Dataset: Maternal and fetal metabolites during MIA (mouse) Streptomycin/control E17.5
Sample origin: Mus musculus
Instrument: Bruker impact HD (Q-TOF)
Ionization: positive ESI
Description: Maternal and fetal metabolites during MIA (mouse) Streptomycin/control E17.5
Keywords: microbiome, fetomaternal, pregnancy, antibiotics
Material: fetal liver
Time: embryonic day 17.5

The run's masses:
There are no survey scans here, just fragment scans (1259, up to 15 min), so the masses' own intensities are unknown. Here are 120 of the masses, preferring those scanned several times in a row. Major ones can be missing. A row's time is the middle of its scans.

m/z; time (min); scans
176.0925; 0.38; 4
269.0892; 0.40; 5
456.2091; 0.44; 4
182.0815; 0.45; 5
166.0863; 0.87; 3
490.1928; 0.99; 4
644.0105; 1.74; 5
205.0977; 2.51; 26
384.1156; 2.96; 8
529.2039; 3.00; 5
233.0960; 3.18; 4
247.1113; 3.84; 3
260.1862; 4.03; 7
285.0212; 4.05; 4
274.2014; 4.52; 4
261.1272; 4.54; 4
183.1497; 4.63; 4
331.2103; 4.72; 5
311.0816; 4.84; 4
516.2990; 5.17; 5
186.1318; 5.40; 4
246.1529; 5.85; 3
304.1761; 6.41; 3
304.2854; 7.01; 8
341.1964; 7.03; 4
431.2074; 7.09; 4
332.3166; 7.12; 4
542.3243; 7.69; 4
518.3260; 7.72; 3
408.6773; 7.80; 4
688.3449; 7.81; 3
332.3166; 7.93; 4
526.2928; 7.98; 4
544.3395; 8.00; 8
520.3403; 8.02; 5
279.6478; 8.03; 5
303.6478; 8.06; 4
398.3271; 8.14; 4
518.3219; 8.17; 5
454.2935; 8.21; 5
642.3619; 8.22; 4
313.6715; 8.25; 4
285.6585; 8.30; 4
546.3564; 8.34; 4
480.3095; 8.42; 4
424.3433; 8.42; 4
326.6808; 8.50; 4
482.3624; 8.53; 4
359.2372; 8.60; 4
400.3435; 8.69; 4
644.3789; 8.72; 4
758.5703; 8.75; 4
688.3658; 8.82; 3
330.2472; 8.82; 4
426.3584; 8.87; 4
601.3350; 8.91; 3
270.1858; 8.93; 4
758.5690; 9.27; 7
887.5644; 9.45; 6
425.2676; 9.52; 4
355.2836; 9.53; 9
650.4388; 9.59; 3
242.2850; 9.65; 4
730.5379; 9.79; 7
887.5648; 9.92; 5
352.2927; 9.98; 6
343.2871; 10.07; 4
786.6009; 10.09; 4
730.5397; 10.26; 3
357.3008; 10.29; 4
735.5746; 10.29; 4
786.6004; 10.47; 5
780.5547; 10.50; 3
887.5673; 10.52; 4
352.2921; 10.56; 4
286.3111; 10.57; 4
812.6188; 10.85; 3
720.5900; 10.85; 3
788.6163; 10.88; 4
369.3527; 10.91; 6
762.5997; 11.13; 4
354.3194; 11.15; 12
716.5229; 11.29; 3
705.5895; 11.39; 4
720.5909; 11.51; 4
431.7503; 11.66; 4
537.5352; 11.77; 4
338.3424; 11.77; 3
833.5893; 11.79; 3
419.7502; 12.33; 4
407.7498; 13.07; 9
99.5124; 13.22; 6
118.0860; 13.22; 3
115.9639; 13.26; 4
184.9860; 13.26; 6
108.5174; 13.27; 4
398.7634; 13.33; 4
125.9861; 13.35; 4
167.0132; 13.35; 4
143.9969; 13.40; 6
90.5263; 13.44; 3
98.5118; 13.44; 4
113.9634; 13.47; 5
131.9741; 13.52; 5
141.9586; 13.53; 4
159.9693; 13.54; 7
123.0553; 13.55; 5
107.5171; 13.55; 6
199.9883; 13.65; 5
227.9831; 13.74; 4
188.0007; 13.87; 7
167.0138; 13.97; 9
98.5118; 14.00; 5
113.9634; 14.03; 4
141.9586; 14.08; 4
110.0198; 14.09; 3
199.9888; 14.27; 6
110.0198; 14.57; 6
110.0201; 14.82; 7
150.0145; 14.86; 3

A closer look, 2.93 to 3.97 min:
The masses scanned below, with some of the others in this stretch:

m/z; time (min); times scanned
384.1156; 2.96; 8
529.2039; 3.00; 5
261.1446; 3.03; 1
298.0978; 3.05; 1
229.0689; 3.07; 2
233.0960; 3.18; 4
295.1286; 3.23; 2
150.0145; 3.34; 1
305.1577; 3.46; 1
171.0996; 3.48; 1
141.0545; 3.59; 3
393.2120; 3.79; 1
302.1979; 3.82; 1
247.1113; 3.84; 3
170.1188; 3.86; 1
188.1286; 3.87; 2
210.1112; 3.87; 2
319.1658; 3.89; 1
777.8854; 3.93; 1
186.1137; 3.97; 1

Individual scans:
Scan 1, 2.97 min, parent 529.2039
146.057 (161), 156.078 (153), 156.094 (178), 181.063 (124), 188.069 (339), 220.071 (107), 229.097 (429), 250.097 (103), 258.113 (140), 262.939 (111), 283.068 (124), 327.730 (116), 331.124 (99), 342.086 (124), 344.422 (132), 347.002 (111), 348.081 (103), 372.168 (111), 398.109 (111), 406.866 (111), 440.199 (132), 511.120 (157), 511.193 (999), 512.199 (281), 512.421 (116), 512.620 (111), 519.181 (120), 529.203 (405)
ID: Neutral losses: H2O to 511.193. Ranked ion formulas (unconfirmed): C23H33N2O12+, score 0.20.

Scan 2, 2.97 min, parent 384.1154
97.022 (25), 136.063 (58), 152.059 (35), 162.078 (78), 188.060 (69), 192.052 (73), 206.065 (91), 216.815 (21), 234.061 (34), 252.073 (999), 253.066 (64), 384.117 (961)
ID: Formula C14H17N5O8, ion [M+H]+. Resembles S-N6-succinyladenosine (O=C(O)CC(Nc1ncnc2c1ncn2C1OC(CO)C(O)C1O)C(=O)O) but not peak for peak; possibly an isomer. Class: Nucleosides, nucleotides, and analogues > Purine nucleosides.
Annotated peaks: 136.063: C5H6N5+; 192.052: C7H6N5O2+; 234.061: C8H12NO7+; 252.073: C9H10N5O4+; 384.117: C14H18N5O8+ (precursor)

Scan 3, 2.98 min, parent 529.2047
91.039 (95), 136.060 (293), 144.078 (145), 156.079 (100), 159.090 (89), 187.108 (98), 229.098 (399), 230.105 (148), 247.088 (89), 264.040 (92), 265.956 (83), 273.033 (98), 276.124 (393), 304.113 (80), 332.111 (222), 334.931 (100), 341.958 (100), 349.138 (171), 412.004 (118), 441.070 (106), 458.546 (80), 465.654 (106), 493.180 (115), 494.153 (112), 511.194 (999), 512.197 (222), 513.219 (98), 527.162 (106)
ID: Neutral losses: H2O to 511.194. Low-mass fragments fit 91.039 C3H7O3+. Ranked ion formulas (unconfirmed): C23H33N2O12+, score 0.20.

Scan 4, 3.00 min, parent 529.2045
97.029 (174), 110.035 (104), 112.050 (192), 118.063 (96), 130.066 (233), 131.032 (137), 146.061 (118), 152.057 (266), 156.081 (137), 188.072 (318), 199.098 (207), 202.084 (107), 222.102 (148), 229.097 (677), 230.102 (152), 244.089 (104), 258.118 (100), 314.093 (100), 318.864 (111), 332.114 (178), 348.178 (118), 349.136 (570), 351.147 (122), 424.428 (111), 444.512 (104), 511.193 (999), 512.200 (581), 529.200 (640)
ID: Neutral losses: H2O to 511.193. Low-mass fragments fit 130.066 C9H8N+, 97.029 C5H5O2+. Often a marker: 130.066 (indole methylene); isomers are possible.

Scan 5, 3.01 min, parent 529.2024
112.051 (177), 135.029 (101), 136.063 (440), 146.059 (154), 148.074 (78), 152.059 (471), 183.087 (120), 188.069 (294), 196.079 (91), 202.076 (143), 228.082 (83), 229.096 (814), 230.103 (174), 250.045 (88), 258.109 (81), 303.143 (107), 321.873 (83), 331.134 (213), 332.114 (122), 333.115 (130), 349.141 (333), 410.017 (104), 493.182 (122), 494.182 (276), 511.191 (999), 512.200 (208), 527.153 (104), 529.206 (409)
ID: Neutral losses: H2O to 511.191, 2 H2O to 493.182, C6H12O6 to 349.141.

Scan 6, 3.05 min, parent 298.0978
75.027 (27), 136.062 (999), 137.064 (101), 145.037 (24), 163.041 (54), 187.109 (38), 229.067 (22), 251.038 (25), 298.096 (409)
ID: [M+H]+ of C11H15N5O3S; best candidate, uncertain: 5'-methylthioadenosine, CSCC1OC(n2cnc3c(N)ncnc32)C(O)C1O. Likely class: 5'-deoxyribonucleosides.
Chance of each structure for C11H15N5O3S [M+H]+: 5'-methylthioadenosine, CSCC1OC(n2cnc3c(N)ncnc32)C(O)C1O (0.55); not listed (0.45)
Annotated peaks: 136.062: C5H6N5+; 298.096: C11H16N5O3S+ (precursor)

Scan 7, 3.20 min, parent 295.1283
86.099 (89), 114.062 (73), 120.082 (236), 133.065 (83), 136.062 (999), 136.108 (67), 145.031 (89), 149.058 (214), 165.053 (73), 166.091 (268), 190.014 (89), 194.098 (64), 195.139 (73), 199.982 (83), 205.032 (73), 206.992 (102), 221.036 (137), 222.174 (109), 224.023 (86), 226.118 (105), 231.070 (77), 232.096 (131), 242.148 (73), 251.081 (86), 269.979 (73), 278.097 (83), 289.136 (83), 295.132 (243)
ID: Best ion formula, uncertain: C14H19N2O5+. Likely class: Carboxylic acids and derivatives.
Chance of each structure for C14H18N2O5 [M+H]+: Glutamylphenylalanine, NC(CCC(=O)NC(Cc1ccccc1)C(=O)O)C(=O)O (0.26); Gaburedin A, O=C(O)CCCNC(=O)NC(Cc1ccccc1)C(=O)O (0.03); not listed (0.71)
Annotated peaks: 120.082: C8H10N+; 133.065: C9H9O+; 136.062: C4H10NO4+; 195.139: C12H19O2+; 232.096: C13H14NO3+

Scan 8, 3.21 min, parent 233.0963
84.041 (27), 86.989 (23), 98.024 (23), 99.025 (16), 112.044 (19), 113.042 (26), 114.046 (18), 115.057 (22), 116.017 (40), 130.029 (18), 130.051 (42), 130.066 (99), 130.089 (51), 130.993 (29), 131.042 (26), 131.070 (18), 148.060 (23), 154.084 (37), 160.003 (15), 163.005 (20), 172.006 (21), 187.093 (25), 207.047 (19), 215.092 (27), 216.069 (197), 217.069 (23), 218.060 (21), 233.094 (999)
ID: Composition C9H17N2O3S+; not identified further.
Annotated peaks: 98.024: C4H4NO2+; 113.042: C6H9S+; 115.057: C6H11S+; 116.017: C4H6NOS+; 130.051: C5H8NO3+; 130.066: C9H8N+; 216.069: C9H14NO3S+; 233.094: C9H17N2O3S+ (precursor)

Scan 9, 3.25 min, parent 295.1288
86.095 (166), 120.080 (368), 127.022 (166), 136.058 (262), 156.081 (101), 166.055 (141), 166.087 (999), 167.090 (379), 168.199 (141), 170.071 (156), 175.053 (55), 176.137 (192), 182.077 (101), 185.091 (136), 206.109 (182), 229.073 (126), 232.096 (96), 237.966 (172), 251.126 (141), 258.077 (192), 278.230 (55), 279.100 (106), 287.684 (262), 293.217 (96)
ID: Neutral losses: C5H7NO3 to 166.087. Low-mass fragments fit 156.081 C11H10N+.

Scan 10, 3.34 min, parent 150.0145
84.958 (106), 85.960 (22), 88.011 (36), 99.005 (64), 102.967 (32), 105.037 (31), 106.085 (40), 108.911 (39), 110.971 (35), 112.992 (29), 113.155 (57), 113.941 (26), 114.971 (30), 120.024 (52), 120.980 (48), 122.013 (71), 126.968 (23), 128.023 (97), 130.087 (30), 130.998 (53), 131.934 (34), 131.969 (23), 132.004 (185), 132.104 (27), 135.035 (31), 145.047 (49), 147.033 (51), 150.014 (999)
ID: Neutral losses: H2O to 132.004.

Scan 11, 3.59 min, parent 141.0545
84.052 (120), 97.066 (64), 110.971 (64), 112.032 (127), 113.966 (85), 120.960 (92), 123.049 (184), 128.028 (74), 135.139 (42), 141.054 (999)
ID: Best ion formula, uncertain: C7H9O3+. A better scan would help confirm this.

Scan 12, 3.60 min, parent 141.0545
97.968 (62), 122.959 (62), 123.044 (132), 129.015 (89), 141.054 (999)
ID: C7H9O3+; most likely C7H8O3 as [M+H]+. No structure assigned.

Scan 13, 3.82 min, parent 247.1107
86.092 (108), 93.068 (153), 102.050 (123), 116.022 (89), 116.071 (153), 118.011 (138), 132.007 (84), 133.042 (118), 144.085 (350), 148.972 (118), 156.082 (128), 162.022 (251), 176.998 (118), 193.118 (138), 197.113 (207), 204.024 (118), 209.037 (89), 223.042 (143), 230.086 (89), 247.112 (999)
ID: Best ion formula, uncertain: C10H19N2O3S+. A better scan would help confirm this.

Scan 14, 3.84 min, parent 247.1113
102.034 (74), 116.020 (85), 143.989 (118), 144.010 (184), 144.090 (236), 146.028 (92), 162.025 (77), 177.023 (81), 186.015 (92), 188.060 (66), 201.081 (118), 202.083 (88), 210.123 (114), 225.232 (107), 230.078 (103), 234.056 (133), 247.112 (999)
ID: Best ion formula, uncertain: C10H19N2O3S+. A better scan would help confirm this.

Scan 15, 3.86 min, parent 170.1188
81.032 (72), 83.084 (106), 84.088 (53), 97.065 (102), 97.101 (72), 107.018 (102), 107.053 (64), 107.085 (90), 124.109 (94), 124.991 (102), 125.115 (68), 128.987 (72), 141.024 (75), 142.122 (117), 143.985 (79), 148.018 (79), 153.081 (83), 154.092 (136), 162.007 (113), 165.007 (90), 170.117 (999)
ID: Best ion formula, uncertain: C9H16NO2+. A better scan would help confirm this.

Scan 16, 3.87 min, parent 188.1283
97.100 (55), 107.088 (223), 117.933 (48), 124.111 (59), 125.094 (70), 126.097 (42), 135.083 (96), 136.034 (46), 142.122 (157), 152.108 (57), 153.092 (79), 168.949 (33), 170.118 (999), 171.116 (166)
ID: C9H18NO3+; most likely C9H17NO3 as [M+H]+. No structure assigned. Likely class: Fatty Acyls. A better scan would help confirm this.
Chance of each structure for C9H17NO3 [M+H]+: 9-amino-9-oxononanoic acid, NC(=O)CCCCCCCC(=O)O (0.28); 3-(2-amino-2-oxoethyl)-5-methylhexanoic acid, CC(C)CC(CC(N)=O)CC(=O)O (0.05); not listed (0.67)
Annotated peaks: 124.111: C8H14N+; 142.122: C8H16NO+; 152.108: C9H14NO+; 153.092: C9H13O2+; 170.118: C9H16NO2+

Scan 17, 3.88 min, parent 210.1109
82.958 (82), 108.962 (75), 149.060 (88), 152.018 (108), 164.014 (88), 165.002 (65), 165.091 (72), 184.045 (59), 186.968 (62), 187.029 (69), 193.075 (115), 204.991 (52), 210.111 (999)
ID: Appears at about the same time as scan 16, and together they fit one molecule, C9H17NO3, as [M+H]+ there and [M+Na]+ here. So this ion is probably C9H17NNaO3+.

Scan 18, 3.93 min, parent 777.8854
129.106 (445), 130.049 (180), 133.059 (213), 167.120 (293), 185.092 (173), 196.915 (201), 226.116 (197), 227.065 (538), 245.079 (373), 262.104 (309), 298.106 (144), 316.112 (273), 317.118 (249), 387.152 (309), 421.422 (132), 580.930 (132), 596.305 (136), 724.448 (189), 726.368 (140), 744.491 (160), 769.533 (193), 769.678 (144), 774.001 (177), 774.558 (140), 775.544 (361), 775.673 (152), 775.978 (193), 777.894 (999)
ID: Low-mass fragments fit 167.120 C9H15N2O+.

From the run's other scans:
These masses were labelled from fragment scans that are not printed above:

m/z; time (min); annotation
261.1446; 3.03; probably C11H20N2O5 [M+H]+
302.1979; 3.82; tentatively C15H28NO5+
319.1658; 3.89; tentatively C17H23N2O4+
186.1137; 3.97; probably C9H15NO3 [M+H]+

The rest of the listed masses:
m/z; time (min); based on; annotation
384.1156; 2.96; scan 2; tentatively S-N6-succinyladenosine or an isomer, C14H17N5O8 [M+H]+
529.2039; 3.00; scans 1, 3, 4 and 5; unknown
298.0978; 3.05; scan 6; tentatively 5'-methylthioadenosine, C11H15N5O3S [M+H]+
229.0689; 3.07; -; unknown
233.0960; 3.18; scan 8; C9H17N2O3S+
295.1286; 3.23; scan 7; tentatively C14H19N2O5+
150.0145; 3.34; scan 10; unknown
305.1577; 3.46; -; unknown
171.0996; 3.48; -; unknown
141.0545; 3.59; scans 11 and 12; probably C7H8O3 [M+H]+
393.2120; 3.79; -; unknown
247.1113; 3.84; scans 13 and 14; tentatively C10H19N2O3S+
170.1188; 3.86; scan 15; tentatively C9H16NO2+
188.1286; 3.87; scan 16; probably C9H17NO3 [M+H]+
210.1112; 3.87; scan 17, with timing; probably [M+Na]+ of the molecule that gives 188.1286 (C9H17NO3)
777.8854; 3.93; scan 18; unknown

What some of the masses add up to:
- At 3.87 min, 2 masses probably come from one molecule, C9H17NO3: 188.1286 [M+H]+ and 210.1112 [M+Na]+.